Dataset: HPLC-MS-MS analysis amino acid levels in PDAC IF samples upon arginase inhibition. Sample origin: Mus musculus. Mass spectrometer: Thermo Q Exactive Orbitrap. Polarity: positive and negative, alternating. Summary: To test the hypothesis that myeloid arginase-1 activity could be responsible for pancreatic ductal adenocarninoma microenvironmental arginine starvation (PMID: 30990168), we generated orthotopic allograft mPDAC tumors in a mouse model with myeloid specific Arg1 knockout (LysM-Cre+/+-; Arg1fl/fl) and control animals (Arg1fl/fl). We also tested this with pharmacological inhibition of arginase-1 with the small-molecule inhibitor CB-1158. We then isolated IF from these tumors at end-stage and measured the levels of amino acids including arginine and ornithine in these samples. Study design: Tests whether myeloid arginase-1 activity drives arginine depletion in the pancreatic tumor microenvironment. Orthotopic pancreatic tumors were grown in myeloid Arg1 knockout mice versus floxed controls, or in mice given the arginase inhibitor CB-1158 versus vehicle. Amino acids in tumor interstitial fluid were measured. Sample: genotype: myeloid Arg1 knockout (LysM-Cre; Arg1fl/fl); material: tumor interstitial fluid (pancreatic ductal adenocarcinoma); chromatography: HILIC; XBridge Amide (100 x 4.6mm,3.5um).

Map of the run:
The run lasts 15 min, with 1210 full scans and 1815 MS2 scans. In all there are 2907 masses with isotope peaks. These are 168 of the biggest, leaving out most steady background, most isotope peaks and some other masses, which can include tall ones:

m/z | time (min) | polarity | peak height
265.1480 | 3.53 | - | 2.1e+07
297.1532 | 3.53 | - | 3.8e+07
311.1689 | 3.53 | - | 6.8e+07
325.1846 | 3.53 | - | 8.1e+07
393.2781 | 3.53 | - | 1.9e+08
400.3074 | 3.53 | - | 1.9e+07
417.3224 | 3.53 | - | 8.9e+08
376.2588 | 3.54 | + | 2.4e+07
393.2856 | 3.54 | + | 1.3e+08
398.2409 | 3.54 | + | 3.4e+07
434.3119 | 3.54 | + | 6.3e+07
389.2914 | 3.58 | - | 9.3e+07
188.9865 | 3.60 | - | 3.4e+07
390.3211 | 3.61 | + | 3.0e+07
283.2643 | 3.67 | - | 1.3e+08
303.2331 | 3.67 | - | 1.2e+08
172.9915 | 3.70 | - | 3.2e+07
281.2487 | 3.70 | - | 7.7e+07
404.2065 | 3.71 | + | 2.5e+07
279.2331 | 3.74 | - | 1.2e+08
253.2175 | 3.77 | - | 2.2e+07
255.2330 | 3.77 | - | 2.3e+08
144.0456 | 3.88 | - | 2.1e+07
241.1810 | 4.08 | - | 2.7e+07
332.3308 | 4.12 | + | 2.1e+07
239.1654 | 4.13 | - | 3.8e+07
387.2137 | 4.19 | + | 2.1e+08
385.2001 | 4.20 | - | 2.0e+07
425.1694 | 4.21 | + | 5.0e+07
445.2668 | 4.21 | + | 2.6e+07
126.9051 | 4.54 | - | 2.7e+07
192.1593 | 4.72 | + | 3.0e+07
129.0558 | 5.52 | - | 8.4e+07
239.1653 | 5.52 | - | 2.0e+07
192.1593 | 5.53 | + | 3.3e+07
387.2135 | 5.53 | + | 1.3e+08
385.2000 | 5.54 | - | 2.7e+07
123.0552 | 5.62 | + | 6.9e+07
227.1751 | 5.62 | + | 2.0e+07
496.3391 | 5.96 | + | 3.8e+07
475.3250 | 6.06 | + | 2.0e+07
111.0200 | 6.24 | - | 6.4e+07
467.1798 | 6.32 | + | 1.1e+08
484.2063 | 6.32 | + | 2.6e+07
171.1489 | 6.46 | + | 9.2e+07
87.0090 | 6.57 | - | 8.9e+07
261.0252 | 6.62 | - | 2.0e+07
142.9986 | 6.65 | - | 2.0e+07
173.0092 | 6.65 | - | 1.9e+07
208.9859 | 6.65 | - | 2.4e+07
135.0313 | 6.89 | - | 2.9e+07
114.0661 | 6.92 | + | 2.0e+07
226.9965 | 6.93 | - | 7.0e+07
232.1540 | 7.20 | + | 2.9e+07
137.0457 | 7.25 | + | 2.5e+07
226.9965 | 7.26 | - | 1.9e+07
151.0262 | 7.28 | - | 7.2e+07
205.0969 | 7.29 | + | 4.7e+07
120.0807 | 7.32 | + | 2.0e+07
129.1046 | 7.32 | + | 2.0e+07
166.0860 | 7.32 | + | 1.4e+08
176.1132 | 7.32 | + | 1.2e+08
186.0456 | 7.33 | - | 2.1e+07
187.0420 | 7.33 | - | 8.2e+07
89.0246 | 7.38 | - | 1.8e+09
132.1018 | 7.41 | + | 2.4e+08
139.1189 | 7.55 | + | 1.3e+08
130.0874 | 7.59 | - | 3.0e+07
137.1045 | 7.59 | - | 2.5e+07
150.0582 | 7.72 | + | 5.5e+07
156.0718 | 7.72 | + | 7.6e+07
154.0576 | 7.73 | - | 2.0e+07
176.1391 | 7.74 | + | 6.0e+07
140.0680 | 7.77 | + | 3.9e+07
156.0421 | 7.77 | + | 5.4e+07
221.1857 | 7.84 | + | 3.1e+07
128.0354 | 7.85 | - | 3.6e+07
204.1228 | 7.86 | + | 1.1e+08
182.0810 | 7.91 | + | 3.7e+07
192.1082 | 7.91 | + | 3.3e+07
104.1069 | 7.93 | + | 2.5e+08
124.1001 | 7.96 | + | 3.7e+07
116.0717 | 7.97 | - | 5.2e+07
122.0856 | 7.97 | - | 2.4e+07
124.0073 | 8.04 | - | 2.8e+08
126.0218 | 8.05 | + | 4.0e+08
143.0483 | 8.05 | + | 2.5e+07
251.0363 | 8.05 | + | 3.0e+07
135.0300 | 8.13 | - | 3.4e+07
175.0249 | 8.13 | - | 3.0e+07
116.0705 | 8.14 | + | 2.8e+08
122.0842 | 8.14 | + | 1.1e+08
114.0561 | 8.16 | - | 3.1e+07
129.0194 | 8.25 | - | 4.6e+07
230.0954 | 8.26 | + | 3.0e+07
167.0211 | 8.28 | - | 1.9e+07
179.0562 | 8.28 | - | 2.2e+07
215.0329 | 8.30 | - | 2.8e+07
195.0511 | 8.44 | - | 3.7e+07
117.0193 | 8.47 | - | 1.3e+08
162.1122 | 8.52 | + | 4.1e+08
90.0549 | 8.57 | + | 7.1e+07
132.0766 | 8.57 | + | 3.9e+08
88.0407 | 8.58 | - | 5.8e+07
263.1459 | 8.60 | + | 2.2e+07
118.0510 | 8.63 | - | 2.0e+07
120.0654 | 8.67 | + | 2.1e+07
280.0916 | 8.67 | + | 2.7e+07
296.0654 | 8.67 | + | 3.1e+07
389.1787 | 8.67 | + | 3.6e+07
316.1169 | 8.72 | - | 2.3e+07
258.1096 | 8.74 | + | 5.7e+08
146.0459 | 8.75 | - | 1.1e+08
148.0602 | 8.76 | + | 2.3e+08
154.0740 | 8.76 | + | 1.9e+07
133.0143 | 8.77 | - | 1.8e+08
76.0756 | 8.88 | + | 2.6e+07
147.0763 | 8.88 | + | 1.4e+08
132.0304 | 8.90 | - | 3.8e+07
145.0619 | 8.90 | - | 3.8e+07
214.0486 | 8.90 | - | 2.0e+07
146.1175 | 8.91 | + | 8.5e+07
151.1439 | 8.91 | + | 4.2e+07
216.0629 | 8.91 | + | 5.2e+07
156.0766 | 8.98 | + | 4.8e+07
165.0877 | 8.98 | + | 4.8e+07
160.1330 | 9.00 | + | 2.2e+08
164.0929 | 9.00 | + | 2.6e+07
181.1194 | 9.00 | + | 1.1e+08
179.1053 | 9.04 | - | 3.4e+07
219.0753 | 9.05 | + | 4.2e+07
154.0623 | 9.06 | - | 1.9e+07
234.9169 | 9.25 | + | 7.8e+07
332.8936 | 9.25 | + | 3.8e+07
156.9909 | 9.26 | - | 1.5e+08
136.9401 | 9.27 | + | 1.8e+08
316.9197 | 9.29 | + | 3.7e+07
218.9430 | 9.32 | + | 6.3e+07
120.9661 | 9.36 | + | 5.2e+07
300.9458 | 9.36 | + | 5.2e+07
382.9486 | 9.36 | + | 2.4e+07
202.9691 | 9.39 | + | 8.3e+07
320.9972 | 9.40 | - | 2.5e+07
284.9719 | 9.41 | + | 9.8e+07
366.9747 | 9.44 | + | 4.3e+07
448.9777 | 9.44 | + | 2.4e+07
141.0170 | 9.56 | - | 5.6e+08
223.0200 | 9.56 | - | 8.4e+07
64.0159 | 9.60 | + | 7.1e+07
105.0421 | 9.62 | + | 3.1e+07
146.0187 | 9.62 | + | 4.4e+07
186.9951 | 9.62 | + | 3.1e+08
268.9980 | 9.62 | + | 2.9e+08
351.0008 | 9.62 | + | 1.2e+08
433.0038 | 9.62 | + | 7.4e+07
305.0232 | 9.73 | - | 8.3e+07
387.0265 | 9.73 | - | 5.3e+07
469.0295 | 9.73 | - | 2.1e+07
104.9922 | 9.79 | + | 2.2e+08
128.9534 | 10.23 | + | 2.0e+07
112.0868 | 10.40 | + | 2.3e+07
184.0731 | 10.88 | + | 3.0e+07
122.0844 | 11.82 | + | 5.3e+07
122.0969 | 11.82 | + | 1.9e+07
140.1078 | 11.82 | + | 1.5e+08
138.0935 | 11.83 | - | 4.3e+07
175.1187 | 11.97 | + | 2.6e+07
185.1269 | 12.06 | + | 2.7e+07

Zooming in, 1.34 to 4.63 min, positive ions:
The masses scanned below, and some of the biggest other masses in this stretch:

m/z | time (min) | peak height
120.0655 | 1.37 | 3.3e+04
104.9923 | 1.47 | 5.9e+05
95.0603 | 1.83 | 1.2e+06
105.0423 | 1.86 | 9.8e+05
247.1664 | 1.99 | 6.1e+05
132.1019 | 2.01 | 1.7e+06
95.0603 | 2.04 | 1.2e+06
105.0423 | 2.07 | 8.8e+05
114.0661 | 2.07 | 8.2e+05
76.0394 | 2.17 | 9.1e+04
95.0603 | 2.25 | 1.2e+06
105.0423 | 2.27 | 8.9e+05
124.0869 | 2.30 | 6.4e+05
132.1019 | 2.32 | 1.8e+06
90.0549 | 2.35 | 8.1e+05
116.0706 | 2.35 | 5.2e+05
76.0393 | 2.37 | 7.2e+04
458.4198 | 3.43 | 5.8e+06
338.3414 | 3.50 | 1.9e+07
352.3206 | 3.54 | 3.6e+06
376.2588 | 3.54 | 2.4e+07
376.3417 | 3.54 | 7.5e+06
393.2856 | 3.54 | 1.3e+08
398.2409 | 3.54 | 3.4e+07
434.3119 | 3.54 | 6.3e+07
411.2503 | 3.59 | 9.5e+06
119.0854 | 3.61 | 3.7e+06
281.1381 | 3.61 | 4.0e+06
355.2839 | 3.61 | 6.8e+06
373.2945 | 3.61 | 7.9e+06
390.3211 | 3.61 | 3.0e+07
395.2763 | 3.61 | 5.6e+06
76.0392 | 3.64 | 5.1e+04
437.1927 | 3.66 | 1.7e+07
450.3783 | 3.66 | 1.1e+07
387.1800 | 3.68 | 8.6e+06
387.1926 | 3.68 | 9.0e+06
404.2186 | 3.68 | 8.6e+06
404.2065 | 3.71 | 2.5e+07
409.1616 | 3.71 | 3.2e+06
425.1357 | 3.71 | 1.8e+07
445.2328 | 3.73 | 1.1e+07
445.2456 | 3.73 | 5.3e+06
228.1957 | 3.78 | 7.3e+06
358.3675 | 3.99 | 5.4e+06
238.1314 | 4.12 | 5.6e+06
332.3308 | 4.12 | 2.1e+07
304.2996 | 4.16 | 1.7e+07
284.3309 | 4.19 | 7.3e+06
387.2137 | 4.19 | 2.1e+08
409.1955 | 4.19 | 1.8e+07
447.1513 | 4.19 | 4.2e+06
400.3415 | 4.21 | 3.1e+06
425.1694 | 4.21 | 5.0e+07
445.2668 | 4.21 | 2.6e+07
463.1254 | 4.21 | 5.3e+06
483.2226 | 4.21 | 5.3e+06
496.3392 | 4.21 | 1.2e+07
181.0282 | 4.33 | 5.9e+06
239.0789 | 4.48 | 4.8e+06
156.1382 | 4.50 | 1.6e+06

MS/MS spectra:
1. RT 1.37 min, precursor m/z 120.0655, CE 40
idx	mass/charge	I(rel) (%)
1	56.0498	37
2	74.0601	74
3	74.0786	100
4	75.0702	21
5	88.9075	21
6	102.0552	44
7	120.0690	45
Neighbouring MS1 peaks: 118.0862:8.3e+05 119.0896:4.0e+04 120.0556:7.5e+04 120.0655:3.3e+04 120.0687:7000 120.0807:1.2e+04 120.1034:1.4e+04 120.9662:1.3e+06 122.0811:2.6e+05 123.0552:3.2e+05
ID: Mass differences fit H2O to 102.0552, CH2O2 to 74.0601, CH2O2 + H2O to 56.0498. Small ions: 102.0552 C4H8NO2+, 74.0601 C3H8NO+, 56.0498 C3H6N+. The spectrum may be mixed.

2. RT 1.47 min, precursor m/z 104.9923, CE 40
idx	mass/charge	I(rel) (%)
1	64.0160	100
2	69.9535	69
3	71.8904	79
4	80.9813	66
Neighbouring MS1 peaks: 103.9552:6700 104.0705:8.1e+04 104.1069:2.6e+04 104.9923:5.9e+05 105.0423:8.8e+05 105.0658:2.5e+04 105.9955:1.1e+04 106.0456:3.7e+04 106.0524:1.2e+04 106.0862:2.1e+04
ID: Likely inorganic or metal-containing ion. The spectrum may be mixed.

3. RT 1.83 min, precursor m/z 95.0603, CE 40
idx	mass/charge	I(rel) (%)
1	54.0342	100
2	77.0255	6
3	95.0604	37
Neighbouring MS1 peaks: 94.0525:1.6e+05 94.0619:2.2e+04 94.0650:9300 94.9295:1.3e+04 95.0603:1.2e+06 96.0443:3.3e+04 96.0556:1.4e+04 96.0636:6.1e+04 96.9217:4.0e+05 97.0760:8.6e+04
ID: Ion formula C5H7N2+; adduct and structure open. This scan alone may not settle the call.
Peaks:
- 54.0342 = C3H4N+ loss of C2H3N
- 95.0604 = precursor

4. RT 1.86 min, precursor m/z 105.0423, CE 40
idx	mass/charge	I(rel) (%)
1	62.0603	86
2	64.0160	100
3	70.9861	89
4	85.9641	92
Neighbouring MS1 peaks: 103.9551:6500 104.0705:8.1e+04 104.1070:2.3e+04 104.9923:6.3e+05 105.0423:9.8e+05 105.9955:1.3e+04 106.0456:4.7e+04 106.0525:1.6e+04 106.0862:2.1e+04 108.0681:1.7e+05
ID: Tentative composition C4H6N2Na+. Much of the strong signal is not assigned to this ion.

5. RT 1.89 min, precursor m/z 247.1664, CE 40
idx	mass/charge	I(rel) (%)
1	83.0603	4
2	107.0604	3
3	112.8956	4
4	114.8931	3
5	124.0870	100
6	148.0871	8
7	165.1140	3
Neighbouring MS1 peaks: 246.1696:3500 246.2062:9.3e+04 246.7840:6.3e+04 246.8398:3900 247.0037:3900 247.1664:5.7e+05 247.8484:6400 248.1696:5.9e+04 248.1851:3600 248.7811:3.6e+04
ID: Tentative composition C12H19N6+.
Peaks:
- 124.0870 = C6H10N3+
- 148.0871 = C8H10N3+ loss of C4H9N3

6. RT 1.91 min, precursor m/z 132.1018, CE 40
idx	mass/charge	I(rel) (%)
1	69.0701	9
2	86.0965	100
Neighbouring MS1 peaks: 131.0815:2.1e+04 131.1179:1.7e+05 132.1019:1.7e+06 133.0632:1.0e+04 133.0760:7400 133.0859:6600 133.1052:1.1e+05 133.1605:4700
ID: [M+H]+ of C6H13NO2; a weak lead is Isoleucine, CCC(C)C(N)C(=O)O or something close to it. Class: Carboxylic acids and derivatives.
Peaks:
- 69.0701 = C5H9+ loss of CH5NO2
- 86.0965 = C5H12N+ loss of CH2O2
Chance of each structure for C6H13NO2 [M+H]+:
- Isoleucine, CCC(C)C(N)C(=O)O (32%)
- Leucine, CC(C)CC(N)C(=O)O (9%)
- Norleucine, CCCCC(N)C(=O)O (3%)
- none of these (56%)

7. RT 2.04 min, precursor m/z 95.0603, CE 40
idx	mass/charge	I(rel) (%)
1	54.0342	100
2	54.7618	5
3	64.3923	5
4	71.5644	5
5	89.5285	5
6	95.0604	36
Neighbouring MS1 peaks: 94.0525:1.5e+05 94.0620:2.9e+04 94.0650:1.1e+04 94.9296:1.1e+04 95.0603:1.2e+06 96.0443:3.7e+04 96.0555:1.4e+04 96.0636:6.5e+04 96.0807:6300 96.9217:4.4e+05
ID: Ion formula C5H7N2+; adduct and structure open. This scan alone may not settle the call.
Peaks:
- 54.0342 = C3H4N+ loss of C2H3N
- 95.0604 = precursor

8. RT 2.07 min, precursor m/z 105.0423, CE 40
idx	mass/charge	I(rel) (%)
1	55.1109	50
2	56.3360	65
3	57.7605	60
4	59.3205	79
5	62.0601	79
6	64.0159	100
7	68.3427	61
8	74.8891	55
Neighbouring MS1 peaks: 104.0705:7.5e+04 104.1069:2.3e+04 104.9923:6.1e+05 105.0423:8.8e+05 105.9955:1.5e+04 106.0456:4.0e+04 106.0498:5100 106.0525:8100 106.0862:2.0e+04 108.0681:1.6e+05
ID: Tentative composition C4H6N2Na+. Much of the strong signal is not assigned to this ion.

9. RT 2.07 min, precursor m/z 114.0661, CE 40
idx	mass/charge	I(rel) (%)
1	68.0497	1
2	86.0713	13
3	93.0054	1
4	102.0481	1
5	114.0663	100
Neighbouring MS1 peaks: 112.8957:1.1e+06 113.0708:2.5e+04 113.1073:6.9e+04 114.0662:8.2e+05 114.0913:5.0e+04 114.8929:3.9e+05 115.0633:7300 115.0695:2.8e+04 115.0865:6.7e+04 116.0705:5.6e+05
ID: Ion C4H8N3O+, likely [M+H]+ of C4H7N3O; structure open.
Peaks:
- 86.0713 = C3H8N3+ loss of CO
- 114.0663 = precursor
Chance of each structure for C4H7N3O [M+H]+:
- Creatinine, CN1CC(=O)NC1=N (20%)
- none of these (80%)

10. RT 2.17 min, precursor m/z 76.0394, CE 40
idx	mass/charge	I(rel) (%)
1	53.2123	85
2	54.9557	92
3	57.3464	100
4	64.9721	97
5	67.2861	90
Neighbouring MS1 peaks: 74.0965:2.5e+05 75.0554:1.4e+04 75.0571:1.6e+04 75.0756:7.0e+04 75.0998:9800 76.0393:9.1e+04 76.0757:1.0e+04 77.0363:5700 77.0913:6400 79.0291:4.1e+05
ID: Tentative composition C2H6NO2+. This scan alone may not settle the call. Much of the strong signal is not assigned to this ion.

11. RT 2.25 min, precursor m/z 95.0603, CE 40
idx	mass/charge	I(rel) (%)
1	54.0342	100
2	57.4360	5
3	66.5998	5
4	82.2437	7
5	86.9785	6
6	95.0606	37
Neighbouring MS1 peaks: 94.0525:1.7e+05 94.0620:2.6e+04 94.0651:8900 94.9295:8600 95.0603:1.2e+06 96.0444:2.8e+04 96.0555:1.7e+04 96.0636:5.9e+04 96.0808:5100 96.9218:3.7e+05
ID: Ion formula C5H7N2+; adduct and structure open. This scan alone may not settle the call.
Peaks:
- 54.0342 = C3H4N+ loss of C2H3N
- 95.0606 = precursor

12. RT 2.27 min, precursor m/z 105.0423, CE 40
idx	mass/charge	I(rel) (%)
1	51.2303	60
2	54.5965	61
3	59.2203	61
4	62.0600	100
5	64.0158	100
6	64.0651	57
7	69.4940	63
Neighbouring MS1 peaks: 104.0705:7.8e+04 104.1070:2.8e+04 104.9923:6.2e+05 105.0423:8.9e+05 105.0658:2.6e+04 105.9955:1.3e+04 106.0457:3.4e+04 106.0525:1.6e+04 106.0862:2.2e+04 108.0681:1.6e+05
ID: Tentative composition C4H6N2Na+. Much of the strong signal is not assigned to this ion.

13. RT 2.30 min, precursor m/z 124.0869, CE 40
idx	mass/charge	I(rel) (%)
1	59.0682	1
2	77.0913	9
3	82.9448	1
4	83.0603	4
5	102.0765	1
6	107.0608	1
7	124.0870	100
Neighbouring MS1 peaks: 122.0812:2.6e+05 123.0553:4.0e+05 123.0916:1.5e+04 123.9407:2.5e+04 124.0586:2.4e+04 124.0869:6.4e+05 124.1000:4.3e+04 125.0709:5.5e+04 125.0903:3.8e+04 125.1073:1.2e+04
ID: Ion formula C6H10N3+; adduct and structure open.

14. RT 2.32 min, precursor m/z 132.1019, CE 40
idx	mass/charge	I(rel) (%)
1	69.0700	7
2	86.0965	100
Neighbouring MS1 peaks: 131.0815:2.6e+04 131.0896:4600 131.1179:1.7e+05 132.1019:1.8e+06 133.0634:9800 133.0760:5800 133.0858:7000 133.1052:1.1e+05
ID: [M+H]+ of C6H13NO2; a weak lead is Isoleucine, CCC(C)C(N)C(=O)O or something close to it. Class: Carboxylic acids and derivatives.
Peaks:
- 69.0700 = C5H9+ loss of CH5NO2
- 86.0965 = C5H12N+ loss of CH2O2
Chance of each structure for C6H13NO2 [M+H]+:
- Isoleucine, CCC(C)C(N)C(=O)O (32%)
- Leucine, CC(C)CC(N)C(=O)O (9%)
- Norleucine, CCCCC(N)C(=O)O (3%)
- none of these (56%)

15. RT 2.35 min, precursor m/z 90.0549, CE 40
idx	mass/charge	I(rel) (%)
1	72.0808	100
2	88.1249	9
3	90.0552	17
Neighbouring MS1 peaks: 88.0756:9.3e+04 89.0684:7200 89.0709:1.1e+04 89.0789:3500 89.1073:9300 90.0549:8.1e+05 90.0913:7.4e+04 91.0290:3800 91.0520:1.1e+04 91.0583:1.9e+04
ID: Ion formula C3H8NO2+; adduct and structure open. This scan alone may not settle the call. Much of the strong signal is not assigned to this ion.

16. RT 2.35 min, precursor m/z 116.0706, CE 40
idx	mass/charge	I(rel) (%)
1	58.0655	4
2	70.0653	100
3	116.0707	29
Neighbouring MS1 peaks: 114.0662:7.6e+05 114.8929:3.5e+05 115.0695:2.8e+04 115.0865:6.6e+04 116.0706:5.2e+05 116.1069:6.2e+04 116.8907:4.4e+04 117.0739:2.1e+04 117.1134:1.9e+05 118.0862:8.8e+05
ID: Tentatively Proline, O=C(O)C1CCCN1 (C5H9NO2, [M+H]+). Class: Carboxylic acids and derivatives.
Peaks:
- 58.0655 = C3H8N+ loss of C2H2O2
- 70.0653 = C4H8N+ loss of CH2O2
- 116.0707 = precursor
Chance of each structure for C5H9NO2 [M+H]+:
- Proline, O=C(O)C1CCCN1 (59%)
- none of these (41%)

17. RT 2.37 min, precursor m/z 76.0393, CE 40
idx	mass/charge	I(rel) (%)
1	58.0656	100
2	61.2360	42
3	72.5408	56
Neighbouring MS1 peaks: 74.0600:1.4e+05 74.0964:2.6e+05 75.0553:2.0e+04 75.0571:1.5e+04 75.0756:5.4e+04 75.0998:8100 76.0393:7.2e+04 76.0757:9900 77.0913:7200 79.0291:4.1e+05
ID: Tentative composition C2H6NO2+. This scan alone may not settle the call. Much of the strong signal is not assigned to this ion.

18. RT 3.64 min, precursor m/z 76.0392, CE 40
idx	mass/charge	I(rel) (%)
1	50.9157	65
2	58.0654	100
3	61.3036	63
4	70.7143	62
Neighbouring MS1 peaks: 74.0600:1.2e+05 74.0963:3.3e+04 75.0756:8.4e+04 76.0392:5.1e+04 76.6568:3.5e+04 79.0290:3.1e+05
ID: Tentative composition C2H6NO2+. This scan alone may not settle the call. Much of the strong signal is not assigned to this ion.

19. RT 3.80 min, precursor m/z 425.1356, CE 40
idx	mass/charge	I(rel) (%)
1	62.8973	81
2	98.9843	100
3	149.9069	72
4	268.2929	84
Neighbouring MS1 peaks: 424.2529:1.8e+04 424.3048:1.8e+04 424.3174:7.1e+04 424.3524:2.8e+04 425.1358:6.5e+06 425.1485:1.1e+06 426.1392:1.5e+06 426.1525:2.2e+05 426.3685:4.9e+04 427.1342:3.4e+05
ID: Ion formula C22H26KO6+; adduct and structure open. This ion alone may not settle the call. Much of the strong signal is not assigned to this ion.

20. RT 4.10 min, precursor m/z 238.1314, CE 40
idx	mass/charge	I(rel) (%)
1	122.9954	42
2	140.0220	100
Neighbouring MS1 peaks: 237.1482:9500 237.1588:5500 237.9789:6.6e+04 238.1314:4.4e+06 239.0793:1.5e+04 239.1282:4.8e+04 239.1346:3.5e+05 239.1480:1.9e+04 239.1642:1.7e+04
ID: Tentative composition C13H17N3Na+.
Chance of each structure for C13H17N3 [M+Na]+:
- Tramazoline, c1cc2c(c(NC3=NCCN3)c1)CCCC2 (10%)
- none of these (90%)

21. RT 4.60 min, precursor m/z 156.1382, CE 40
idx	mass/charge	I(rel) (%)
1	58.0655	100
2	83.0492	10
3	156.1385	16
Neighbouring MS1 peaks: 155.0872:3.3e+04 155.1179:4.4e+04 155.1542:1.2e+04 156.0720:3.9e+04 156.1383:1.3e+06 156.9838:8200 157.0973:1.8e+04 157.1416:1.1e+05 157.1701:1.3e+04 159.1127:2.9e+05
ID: Ion formula C9H18NO+; adduct and structure open. Class: Piperidines. Possibly formed in the source.
Peaks:
- 58.0655 = C3H8N+ loss of C6H10O
- 83.0492 = C5H7O+ loss of C4H11N

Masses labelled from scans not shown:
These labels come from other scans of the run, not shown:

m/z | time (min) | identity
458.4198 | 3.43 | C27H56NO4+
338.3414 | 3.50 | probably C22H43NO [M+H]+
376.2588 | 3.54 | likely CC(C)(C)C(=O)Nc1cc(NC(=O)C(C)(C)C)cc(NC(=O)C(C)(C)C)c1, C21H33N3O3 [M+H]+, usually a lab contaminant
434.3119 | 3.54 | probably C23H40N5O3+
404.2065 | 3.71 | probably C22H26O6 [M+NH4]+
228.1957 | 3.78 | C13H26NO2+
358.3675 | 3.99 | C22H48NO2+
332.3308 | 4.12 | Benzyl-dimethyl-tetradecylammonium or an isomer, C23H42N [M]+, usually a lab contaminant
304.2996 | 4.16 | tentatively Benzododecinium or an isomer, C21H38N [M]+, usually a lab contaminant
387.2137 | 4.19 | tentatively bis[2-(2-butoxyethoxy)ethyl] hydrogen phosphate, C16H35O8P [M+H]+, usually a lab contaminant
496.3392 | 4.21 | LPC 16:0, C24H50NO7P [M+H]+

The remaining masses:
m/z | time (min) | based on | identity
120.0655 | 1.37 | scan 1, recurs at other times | unknown (perhaps background, or a peak's tail)
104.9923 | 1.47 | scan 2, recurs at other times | probably an inorganic or metal-containing ion (perhaps background, or a peak's tail)
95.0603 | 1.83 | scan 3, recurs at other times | probably C5H7N2+ (perhaps background, or a peak's tail)
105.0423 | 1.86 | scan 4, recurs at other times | tentatively C4H6N2Na+ (the spectrum may be mixed) (perhaps background, or a peak's tail)
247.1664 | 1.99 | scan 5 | tentatively C12H19N6+
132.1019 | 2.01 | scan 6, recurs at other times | tentatively Isoleucine or an isomer, C6H13NO2 [M+H]+ (perhaps background, or a peak's tail)
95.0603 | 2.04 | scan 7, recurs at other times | probably C5H7N2+ (perhaps background, or a peak's tail)
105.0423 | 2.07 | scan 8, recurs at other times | tentatively C4H6N2Na+ (the spectrum may be mixed) (perhaps background, or a peak's tail)
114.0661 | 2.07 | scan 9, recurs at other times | probably C4H7N3O [M+H]+ (perhaps background, or a peak's tail)
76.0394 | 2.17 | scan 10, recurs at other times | tentatively C2H6NO2+ (the spectrum may be mixed) (perhaps background, or a peak's tail)
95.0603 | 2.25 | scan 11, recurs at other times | probably C5H7N2+ (perhaps background, or a peak's tail)
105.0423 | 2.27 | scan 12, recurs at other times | tentatively C4H6N2Na+ (the spectrum may be mixed) (perhaps background, or a peak's tail)
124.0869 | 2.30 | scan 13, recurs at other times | probably C6H10N3+ (perhaps background, or a peak's tail)
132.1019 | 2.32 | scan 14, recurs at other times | tentatively Isoleucine or an isomer, C6H13NO2 [M+H]+ (perhaps background, or a peak's tail)
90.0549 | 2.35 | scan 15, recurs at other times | probably C3H8NO2+ (the spectrum may be mixed) (perhaps background, or a peak's tail)
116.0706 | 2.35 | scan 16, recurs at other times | tentatively Proline, C5H9NO2 [M+H]+ (perhaps background, or a peak's tail)
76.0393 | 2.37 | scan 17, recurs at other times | tentatively C2H6NO2+ (the spectrum may be mixed) (perhaps background, or a peak's tail)
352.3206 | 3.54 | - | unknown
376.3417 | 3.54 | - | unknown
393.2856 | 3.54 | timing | probably [M+NH4]+ of the molecule that gives 376.2588 (C21H33N3O3), usually a lab contaminant
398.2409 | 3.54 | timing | probably [M+Na]+ of the molecule that gives 376.2588 (C21H33N3O3), usually a lab contaminant
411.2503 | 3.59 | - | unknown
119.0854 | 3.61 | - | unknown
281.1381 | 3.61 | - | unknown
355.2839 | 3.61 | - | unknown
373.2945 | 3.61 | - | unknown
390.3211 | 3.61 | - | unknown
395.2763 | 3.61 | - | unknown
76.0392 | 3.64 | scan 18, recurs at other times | tentatively C2H6NO2+ (the spectrum may be mixed) (perhaps background, or a peak's tail)
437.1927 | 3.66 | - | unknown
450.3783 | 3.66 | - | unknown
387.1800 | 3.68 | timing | probably [M+H]+ of the molecule that gives 404.2065 (C22H26O6)
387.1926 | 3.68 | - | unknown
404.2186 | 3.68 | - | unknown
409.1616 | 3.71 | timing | probably [M+Na]+ of the molecule that gives 404.2065 (C22H26O6)
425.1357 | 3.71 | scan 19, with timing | probably [M+K]+ of the molecule that gives 404.2065 (C22H26O6)
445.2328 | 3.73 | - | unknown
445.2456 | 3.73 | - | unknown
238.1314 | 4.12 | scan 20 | tentatively C13H17N3Na+
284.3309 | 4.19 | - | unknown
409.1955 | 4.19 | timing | probably [M+Na]+ of the molecule that gives 387.2137 (C16H35O8P), usually a lab contaminant
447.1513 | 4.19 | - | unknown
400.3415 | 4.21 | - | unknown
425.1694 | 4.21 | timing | probably [M+K]+ of the molecule that gives 387.2137 (C16H35O8P), usually a lab contaminant
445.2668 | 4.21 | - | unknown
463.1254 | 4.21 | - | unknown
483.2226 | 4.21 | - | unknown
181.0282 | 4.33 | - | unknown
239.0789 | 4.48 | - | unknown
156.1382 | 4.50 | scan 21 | C9H18NO+

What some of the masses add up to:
- At 3.54 min, 3 masses probably come from one molecule, likely CC(C)(C)C(=O)Nc1cc(NC(=O)C(C)(C)C)cc(NC(=O)C(C)(C)C)c1 (C21H33N3O3), usually a lab contaminant: 376.2588 [M+H]+, 398.2409 [M+Na]+ and 393.2856 [M+NH4]+.
- At 3.71 min, 4 masses probably come from one molecule, C22H26O6: 404.2065 [M+NH4]+, 387.1800 [M+H]+, 409.1616 [M+Na]+ and 425.1357 [M+K]+.
- At 4.19 min, 3 masses probably come from one molecule, tentatively bis[2-(2-butoxyethoxy)ethyl] hydrogen phosphate (C16H35O8P), usually a lab contaminant: 387.2137 [M+H]+, 409.1955 [M+Na]+ and 425.1694 [M+K]+.